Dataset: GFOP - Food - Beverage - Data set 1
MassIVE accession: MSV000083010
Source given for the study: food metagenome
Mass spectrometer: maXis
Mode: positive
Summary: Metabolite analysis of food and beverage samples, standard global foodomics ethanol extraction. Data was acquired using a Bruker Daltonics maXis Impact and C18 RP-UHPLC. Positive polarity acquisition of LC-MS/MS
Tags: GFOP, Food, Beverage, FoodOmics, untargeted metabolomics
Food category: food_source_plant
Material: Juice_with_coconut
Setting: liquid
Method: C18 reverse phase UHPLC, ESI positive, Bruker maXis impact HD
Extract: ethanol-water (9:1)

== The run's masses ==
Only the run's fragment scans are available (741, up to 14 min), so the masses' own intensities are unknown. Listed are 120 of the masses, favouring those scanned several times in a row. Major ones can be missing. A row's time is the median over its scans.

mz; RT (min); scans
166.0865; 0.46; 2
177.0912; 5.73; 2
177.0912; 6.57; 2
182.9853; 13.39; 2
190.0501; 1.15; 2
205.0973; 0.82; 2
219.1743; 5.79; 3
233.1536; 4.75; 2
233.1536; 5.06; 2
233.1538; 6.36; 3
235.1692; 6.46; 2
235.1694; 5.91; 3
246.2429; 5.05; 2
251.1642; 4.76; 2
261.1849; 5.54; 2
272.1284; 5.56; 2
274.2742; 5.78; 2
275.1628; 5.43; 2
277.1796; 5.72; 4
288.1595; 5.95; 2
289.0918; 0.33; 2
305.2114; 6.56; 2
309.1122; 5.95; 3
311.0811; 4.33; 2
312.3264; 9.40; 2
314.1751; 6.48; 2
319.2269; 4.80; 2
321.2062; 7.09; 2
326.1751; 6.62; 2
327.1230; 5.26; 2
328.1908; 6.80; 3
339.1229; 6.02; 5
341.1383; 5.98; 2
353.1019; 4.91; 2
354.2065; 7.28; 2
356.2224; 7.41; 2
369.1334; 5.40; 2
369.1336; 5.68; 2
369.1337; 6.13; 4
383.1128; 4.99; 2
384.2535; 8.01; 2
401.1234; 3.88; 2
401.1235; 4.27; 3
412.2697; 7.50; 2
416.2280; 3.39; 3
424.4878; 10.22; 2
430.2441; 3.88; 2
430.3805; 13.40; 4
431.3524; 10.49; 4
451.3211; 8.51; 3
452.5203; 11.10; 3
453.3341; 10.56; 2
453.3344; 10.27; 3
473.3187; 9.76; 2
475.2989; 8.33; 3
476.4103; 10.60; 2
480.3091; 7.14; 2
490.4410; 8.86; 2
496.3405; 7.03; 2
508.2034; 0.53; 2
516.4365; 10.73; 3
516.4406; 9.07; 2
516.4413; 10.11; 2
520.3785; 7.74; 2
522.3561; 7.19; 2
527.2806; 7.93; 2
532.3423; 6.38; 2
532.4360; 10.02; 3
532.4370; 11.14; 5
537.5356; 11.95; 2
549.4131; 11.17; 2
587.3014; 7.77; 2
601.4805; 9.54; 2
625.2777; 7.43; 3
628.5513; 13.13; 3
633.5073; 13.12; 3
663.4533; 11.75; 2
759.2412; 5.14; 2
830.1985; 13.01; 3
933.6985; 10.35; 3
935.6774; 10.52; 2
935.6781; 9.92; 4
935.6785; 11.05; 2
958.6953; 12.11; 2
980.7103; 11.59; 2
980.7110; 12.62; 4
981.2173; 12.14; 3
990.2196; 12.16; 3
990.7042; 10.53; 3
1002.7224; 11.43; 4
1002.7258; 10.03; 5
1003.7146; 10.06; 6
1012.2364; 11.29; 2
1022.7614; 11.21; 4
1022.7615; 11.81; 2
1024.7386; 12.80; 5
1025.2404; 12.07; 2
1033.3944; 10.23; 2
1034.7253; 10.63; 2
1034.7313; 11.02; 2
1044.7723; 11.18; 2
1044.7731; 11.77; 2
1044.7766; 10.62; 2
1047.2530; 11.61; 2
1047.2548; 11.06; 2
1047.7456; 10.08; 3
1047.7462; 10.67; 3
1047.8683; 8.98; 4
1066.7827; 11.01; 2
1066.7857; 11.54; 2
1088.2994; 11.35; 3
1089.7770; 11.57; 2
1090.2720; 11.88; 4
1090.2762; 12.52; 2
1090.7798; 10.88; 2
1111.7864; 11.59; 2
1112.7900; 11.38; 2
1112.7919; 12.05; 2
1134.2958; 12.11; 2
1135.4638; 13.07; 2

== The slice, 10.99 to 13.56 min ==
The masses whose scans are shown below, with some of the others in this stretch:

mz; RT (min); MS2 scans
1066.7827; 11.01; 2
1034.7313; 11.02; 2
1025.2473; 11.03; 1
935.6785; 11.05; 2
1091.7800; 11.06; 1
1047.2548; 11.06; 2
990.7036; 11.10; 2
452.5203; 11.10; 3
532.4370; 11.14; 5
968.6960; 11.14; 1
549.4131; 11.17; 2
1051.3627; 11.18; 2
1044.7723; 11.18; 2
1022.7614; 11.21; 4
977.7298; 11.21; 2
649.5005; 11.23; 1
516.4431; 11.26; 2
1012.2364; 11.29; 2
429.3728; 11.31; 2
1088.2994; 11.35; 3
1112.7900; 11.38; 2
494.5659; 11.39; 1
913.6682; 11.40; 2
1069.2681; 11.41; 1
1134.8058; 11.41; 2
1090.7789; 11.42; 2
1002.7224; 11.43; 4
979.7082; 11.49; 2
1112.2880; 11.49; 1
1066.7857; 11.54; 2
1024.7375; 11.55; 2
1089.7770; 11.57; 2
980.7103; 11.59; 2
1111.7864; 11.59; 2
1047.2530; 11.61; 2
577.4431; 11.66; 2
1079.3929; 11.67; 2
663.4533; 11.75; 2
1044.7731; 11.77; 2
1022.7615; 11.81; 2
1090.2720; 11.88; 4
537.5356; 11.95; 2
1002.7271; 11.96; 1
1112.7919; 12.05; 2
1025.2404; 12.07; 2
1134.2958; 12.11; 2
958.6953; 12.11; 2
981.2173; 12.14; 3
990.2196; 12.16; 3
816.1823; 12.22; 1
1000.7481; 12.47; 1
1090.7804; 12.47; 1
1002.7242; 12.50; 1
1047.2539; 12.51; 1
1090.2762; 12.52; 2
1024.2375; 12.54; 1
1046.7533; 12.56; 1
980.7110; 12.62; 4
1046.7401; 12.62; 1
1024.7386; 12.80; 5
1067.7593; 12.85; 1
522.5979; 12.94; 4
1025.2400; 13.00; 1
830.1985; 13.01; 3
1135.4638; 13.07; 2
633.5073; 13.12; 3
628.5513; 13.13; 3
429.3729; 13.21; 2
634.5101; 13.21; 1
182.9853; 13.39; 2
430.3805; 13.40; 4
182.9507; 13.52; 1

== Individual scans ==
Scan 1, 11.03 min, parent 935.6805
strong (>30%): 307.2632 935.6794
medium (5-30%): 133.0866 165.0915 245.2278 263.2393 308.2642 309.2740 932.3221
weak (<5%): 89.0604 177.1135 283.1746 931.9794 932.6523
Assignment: Low-mass fragments fit 165.0915 C10H13O2+, 133.0866 C6H13O3+.

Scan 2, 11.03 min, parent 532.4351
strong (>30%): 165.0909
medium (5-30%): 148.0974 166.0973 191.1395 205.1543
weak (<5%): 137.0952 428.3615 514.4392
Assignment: Ion formula probably C33H58NO4+. Class: Prenol lipids.
Peak assignments: 165.0909 = C10H13O2+ | 148.0974 = C6H14NO3+

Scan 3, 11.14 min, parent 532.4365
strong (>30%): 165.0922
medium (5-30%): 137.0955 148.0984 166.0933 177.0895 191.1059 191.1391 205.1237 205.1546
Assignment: Ion formula probably C33H58NO4+. Class: Prenol lipids.
Peak assignments: 205.1237 = C13H17O2+ | 165.0922 = C10H13O2+ | 137.0955 = C9H13O+

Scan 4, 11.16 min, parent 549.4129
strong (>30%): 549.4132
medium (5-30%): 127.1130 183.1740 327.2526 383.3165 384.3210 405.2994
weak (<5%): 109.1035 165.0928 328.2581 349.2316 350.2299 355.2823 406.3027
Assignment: C31H58NaO6+; most likely C31H58O6 as [M+Na]+. No structure assigned. Class: Glycerolipids.
Peak assignments: 549.4132 = C31H58NaO6+ precursor | 405.2994 = C23H42NaO4+ | 383.3165 = C23H43O4+ | 355.2823 = C19H40NaO4+ | 327.2526 = C19H35O4+ | 183.1740 = C12H23O+

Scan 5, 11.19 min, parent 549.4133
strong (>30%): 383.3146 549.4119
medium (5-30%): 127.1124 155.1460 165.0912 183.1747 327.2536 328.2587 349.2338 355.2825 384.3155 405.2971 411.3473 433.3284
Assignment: C31H58NaO6+; most likely C31H58O6 as [M+Na]+. No structure assigned. Class: Glycerolipids.
Peak assignments: 549.4119 = C31H58NaO6+ precursor | 433.3284 = C25H46NaO4+ | 411.3473 = C25H47O4+ | 405.2971 = C23H42NaO4+ | 383.3146 = C21H44NaO4+ | 355.2825 = C19H40NaO4+ | 327.2536 = C19H35O4+ | 183.1747 = C12H23O+ | 165.0912 = C10H13O2+ | 127.1124 = C8H15O+

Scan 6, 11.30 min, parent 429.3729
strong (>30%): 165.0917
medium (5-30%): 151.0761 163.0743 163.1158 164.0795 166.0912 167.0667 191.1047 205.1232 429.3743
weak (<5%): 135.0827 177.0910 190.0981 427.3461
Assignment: Ion formula probably C29H49O2+. This scan alone may not settle the call.
Peak assignments: 429.3743 = C29H49O2+ precursor | 205.1232 = C13H17O2+ | 177.0910 = C11H13O2+ | 165.0917 = C10H13O2+ | 151.0761 = C9H11O2+

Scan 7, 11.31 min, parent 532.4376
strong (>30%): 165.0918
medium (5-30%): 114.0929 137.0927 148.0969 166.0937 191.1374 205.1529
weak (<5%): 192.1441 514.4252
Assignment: Ion formula probably C33H58NO4+. Class: Prenol lipids.
Peak assignments: 514.4252 = C33H56NO3+ | 165.0918 = C10H13O2+ | 148.0969 = C6H14NO3+

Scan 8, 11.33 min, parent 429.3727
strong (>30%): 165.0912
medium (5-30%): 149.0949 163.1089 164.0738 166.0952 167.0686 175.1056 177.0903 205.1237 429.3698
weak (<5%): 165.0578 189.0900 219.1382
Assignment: C29H49O2+; most likely C29H48O2 as [M+H]+. No structure assigned. Class: Prenol lipids. This scan alone may not settle the call.
Peak assignments: 429.3698 = C29H49O2+ precursor | 205.1237 = C13H17O2+ | 165.0912 = C10H13O2+
Chance of each structure for C29H48O2 [M+H]+: Cc1c(C)c2c(c(C)c1O)CCC(C)(C=CCC(C)CCCC(C)CCCC(C)C)O2 (0.17) | Cc1c(C)c2c(c(C)c1O)CCC(C)(CCCC(C)CCCC(C)CCC1CC1C)O2 (0.05) | C=C(C)C(CCC(C)CCCC(C)C)CCC1(C)CCc2c(C)c(O)c(C)c(C)c2O1 (0.04) | CCCCCCCCCCCCCC=CCC1(C)CCc2c(C)c(O)c(C)c(C)c2O1 (0.03) | something else (0.71)

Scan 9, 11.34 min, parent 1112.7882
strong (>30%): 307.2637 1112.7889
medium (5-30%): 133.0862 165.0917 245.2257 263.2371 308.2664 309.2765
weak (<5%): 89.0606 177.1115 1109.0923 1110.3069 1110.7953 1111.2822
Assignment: Low-mass fragments fit 165.0917 C10H13O2+, 133.0862 C6H13O3+.

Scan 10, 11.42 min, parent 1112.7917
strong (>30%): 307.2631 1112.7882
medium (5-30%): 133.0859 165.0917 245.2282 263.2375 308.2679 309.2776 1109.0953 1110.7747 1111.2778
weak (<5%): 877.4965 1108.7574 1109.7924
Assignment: Low-mass fragments fit 165.0917 C10H13O2+, 133.0859 C6H13O3+.

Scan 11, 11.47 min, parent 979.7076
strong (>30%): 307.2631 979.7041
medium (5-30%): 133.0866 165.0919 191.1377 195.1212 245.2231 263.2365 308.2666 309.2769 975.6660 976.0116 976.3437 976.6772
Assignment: Low-mass fragments fit 165.0919 C10H13O2+, 133.0866 C6H13O3+.

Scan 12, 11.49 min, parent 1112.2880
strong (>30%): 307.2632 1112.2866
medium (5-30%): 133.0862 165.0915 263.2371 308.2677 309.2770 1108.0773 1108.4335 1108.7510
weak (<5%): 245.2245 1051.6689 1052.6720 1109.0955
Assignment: Low-mass fragments fit 165.0915 C10H13O2+, 133.0862 C6H13O3+.

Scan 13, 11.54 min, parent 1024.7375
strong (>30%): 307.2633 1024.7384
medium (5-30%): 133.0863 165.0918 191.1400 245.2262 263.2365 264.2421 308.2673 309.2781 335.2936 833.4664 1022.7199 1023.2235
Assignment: Low-mass fragments fit 165.0918 C10H13O2+, 133.0863 C6H13O3+.

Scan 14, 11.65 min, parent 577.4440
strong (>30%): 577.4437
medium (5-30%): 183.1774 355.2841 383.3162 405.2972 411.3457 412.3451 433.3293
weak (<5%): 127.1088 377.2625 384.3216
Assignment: Ion formula probably C33H62NaO6+.
Peak assignments: 577.4437 = C33H62NaO6+ precursor | 433.3293 = C25H46NaO4+ | 411.3457 = C23H48NaO4+ | 405.2972 = C23H42NaO4+ | 383.3162 = C23H43O4+ | 355.2841 = C21H39O4+

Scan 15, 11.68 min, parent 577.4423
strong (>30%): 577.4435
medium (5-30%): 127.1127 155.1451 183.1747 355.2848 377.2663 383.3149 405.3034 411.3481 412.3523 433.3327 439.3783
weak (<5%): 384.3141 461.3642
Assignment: C33H62NaO6+; most likely C33H62O6 as [M+Na]+. No structure assigned. Class: Glycerolipids.
Peak assignments: 577.4435 = C33H62NaO6+ precursor | 411.3481 = C25H47O4+ | 377.2663 = C21H38NaO4+ | 355.2848 = C21H39O4+ | 183.1747 = C12H23O+ | 127.1127 = C8H15O+

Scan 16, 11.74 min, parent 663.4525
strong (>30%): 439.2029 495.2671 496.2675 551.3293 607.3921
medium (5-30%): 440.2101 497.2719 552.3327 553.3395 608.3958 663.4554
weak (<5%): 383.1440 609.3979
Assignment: Tris(2,4-di-tert-butylphenyl)phosphate, C42H63O4P, [M+H]+, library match (level 2). SMILES CC(C)(C)c1ccc(OP(=O)(Oc2ccc(C(C)(C)C)cc2C(C)(C)C)Oc2ccc(C(C)(C)C)cc2C(C)(C)C)c(C(C)(C)C)c1. Class: Organic acids and derivatives / Organic phosphoric acids and derivatives.
Peak assignments: 663.4554 = C42H64O4P+ precursor | 607.3921 = C38H56O4P+ | 551.3293 = C34H48O4P+ | 495.2671 = C30H40O4P+ | 439.2029 = C26H32O4P+

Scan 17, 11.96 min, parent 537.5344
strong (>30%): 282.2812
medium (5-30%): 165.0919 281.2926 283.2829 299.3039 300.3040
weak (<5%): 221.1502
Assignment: Ion formula probably C34H69N2O2+. This scan alone may not settle the call.

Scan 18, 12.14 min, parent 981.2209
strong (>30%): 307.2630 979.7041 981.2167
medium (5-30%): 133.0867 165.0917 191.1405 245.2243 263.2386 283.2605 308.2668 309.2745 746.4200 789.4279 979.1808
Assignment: Low-mass fragments fit 165.0917 C10H13O2+, 133.0867 C6H13O3+.

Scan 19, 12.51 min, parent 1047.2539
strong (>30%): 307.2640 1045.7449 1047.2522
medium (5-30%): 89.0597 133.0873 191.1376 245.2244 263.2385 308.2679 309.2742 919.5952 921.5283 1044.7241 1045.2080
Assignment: Low-mass fragments fit 89.0597 C4H9O2+.

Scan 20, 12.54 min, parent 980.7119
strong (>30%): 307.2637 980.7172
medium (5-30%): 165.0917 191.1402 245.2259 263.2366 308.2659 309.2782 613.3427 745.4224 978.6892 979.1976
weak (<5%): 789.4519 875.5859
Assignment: Low-mass fragments fit 165.0917 C10H13O2+.

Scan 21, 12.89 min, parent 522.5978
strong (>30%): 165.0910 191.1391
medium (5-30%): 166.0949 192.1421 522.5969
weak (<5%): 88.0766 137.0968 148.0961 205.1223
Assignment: Ion formula C36H76N+; adduct and structure open. This scan alone may not settle the call. Some main peaks are unassigned, so the spectrum may be mixed.

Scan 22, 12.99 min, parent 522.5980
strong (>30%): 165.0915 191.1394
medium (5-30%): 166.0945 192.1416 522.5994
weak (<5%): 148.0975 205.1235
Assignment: Ion formula C36H76N+; adduct and structure open. This scan alone may not settle the call. Some main peaks are unassigned, so the spectrum may be mixed.

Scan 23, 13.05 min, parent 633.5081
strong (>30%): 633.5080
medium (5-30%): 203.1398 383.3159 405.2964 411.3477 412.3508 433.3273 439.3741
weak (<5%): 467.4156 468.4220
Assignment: Ion formula probably C37H70NaO6+. This scan alone may not settle the call.

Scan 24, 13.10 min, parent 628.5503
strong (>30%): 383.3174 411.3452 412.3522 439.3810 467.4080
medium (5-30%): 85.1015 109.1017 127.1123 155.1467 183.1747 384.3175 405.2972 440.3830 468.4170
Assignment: [M+NH4]+ of TG 34:0, C37H70O6 (rule-based lipid annotation).
Peak assignments: 383.3174 = C23H43O4+ | 183.1747 = C12H23O+ | 127.1123 = C8H15O+ | 109.1017 = C8H13+ | 85.1015 = C6H13+

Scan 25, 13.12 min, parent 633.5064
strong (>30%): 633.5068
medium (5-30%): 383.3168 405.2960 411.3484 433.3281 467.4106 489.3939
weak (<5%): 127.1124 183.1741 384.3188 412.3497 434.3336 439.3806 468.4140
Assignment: Appears at about the same time as scan 24, and together they fit one molecule, C37H70O6, as [M+NH4]+ there and [M+Na]+ here. The ion is then C37H70NaO6+.
Peak assignments: 633.5068 = C37H70NaO6+ precursor | 489.3939 = C29H54NaO4+ | 467.4106 = C29H55O4+ | 439.3806 = C27H51O4+ | 433.3281 = C25H46NaO4+ | 411.3484 = C25H47O4+ | 383.3168 = C23H43O4+ | 183.1741 = C12H23O+ | 127.1124 = C8H15O+

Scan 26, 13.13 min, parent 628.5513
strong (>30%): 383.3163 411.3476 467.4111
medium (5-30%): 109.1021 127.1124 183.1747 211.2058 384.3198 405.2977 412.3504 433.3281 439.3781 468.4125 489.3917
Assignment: Level 3: TG 34:0 | C37H70O6 | [M+NH4]+.
Peak assignments: 467.4111 = C29H55O4+ | 439.3781 = C27H51O4+ | 411.3476 = C25H47O4+ | 383.3163 = C23H43O4+ | 211.2058 = C14H27O+ | 183.1747 = C12H23O+ | 127.1124 = C8H15O+ | 109.1021 = C8H13+

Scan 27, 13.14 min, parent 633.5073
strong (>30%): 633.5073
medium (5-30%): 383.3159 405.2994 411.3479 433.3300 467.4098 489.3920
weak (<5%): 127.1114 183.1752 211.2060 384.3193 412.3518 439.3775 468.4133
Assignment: Comes out with scan 24, and the two masses fit one molecule, C37H70O6, as [M+NH4]+ there and [M+Na]+ here. The ion is then C37H70NaO6+.
Peak assignments: 633.5073 = C37H70NaO6+ precursor | 489.3920 = C29H54NaO4+ | 433.3300 = C25H46NaO4+ | 411.3479 = C25H47O4+ | 405.2994 = C23H42NaO4+ | 383.3159 = C23H43O4+ | 211.2060 = C14H27O+ | 183.1752 = C12H23O+ | 127.1114 = C8H15O+

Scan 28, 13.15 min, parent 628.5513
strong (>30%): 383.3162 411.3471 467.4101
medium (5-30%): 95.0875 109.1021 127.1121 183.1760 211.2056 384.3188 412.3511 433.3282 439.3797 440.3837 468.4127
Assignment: triacylglycerol; TG 34:0; C37H70O6; [M+NH4]+.
Peak assignments: 467.4101 = C29H55O4+ | 439.3797 = C27H51O4+ | 411.3471 = C25H47O4+ | 383.3162 = C23H43O4+ | 211.2056 = C14H27O+ | 127.1121 = C8H15O+ | 109.1021 = C8H13+

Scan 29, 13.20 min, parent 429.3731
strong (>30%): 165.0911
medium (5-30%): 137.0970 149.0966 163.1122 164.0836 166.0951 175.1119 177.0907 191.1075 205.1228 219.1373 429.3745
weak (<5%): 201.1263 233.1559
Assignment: C29H49O2+; most likely C29H48O2 as [M+H]+. No structure assigned. Class: Prenol lipids.
Peak assignments: 429.3745 = C29H49O2+ precursor | 205.1228 = C13H17O2+ | 191.1075 = C12H15O2+ | 177.0907 = C11H13O2+ | 175.1119 = C12H15O+ | 165.0911 = C10H13O2+ | 163.1122 = C11H15O+ | 149.0966 = C10H13O+ | 137.0970 = C9H13O+

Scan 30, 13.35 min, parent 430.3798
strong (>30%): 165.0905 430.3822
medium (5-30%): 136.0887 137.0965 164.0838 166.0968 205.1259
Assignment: Ranked ion formulas (unconfirmed): C27H48N3O+ 0.17. Low-mass fragments fit 137.0965 C9H13O+.

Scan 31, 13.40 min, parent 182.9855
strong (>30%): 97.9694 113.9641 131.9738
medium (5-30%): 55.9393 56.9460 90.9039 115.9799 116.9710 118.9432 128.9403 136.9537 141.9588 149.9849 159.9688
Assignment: Reads as inorganic or metal-containing ion.

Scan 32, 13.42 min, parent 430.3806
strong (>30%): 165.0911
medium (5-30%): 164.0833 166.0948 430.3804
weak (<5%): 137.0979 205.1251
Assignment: Ranked ion formulas (unconfirmed): C25H53NO2P+ 0.08.

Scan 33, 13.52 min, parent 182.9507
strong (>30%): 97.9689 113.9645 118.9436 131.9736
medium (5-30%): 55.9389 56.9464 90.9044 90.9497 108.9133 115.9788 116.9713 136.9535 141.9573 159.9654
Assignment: Reads as inorganic or metal-containing ion.

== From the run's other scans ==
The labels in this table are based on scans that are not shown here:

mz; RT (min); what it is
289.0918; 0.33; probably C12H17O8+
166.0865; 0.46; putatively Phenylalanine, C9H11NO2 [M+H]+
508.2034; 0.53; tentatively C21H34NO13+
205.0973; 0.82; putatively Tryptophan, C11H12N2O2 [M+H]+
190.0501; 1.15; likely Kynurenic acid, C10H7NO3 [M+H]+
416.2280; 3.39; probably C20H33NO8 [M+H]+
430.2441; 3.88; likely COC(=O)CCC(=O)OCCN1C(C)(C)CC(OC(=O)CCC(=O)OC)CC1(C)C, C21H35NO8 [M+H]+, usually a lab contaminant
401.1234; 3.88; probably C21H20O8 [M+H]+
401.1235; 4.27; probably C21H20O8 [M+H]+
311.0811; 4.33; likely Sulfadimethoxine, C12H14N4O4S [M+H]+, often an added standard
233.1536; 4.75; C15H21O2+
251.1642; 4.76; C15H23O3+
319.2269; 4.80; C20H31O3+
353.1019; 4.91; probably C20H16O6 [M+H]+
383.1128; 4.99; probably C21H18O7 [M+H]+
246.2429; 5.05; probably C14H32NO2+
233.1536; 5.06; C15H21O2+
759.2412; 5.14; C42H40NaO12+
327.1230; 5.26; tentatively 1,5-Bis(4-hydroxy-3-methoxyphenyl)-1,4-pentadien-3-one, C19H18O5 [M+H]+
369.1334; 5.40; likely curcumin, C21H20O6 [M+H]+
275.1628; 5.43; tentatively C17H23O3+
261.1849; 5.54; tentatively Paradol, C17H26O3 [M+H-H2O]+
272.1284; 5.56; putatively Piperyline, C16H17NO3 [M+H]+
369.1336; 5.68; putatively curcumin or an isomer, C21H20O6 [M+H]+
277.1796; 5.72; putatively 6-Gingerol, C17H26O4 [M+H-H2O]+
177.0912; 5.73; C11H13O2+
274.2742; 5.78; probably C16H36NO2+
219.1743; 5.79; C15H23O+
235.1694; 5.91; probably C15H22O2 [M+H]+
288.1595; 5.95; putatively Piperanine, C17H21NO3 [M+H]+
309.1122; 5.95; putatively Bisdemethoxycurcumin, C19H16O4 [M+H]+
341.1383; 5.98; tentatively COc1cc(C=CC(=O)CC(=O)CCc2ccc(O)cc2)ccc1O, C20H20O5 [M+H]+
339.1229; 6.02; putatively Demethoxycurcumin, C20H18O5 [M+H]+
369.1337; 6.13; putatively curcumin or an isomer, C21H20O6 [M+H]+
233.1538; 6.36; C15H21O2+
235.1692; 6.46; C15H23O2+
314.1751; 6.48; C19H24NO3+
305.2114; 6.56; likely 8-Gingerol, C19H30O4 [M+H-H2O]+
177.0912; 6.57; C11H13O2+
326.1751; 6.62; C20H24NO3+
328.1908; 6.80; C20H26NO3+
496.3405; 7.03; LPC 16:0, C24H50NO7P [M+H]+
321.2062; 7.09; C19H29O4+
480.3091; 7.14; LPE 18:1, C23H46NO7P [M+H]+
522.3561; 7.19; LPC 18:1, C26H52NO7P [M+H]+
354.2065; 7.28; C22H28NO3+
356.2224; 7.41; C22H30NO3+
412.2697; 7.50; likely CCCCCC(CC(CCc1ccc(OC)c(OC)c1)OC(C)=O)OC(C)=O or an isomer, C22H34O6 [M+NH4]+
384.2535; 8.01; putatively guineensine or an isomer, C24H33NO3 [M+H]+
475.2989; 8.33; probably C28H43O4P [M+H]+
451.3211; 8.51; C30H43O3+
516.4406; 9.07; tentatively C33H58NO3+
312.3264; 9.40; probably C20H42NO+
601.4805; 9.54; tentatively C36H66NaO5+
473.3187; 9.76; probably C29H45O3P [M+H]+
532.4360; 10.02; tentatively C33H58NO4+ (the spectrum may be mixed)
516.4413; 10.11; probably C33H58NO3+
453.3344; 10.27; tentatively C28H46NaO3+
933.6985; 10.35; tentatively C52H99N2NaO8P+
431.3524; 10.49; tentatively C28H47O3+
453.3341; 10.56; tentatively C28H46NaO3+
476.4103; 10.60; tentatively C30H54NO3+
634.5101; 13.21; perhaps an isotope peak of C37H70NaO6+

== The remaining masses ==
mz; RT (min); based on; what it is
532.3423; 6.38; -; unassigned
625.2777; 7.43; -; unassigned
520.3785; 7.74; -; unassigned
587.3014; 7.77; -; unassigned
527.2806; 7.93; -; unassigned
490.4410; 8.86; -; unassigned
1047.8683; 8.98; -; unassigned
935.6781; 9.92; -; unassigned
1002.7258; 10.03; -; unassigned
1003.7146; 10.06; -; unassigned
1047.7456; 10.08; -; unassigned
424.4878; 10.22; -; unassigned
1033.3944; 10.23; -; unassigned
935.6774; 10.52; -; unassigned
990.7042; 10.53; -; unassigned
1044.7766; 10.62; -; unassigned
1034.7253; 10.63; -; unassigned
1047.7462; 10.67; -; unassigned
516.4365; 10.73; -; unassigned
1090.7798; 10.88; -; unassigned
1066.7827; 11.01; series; probably a PEG-type polymer or detergent, one of a series with steps of C2H4O
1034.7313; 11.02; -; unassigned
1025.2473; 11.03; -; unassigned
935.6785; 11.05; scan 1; unassigned
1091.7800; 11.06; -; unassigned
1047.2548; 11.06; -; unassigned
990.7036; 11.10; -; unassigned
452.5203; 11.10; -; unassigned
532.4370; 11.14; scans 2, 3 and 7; tentatively C33H58NO4+
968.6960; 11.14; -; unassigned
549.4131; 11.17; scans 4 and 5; probably C31H58O6 [M+Na]+
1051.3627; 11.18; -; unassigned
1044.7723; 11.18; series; probably a PEG-type polymer or detergent, one of a series with steps of C2H4O
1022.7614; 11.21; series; probably a PEG-type polymer or detergent, one of a series with steps of C2H4O
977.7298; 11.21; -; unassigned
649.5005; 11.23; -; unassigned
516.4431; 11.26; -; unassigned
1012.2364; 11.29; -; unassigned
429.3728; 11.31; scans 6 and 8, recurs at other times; probably C29H48O2 [M+H]+ (perhaps background, or a peak's tail)
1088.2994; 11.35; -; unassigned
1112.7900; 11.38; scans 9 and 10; unassigned
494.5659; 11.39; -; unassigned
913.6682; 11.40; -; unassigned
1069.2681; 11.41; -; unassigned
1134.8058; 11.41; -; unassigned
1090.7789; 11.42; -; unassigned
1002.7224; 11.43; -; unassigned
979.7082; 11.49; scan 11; unassigned
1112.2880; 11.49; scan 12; unassigned
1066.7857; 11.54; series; probably a PEG-type polymer or detergent, one of a series with steps of C2H4O
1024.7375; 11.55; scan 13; unassigned
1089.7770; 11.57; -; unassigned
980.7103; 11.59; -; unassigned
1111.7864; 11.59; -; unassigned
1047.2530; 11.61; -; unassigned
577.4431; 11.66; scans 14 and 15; probably C33H62O6 [M+Na]+
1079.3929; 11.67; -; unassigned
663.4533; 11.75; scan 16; putatively Tris(2,4-di-tert-butylphenyl)phosphate, C42H63O4P [M+H]+, usually a lab contaminant
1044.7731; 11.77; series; probably a PEG-type polymer or detergent, one of a series with steps of C2H4O
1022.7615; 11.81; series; probably a PEG-type polymer or detergent, one of a series with steps of C2H4O
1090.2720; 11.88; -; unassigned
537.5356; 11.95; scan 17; tentatively C34H69N2O2+
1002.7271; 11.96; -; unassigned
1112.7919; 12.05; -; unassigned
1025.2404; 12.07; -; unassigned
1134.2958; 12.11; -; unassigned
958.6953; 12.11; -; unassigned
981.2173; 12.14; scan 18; unassigned
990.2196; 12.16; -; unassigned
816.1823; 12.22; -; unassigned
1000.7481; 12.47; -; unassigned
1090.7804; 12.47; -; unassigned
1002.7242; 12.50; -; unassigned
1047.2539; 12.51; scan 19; unassigned
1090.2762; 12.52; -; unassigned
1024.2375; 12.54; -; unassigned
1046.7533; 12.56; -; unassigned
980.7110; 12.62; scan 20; unassigned
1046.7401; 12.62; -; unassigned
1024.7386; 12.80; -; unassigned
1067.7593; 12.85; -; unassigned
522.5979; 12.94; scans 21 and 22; probably C36H76N+ (the spectrum may be mixed)
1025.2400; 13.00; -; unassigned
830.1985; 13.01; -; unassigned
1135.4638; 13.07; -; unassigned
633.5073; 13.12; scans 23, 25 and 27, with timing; probably [M+Na]+ of the molecule that gives 628.5513 (TG 34:0)
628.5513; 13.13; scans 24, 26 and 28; TG 34:0, C37H70O6 [M+NH4]+
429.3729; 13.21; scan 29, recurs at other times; probably C29H48O2 [M+H]+ (perhaps background, or a peak's tail)
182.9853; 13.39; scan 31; probably an inorganic or metal-containing ion
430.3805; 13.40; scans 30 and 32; unassigned
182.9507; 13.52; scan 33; probably an inorganic or metal-containing ion

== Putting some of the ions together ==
- At 13.13 min, 2 masses probably come from one molecule, TG 34:0 (C37H70O6): 628.5513 [M+NH4]+ and 633.5073 [M+Na]+.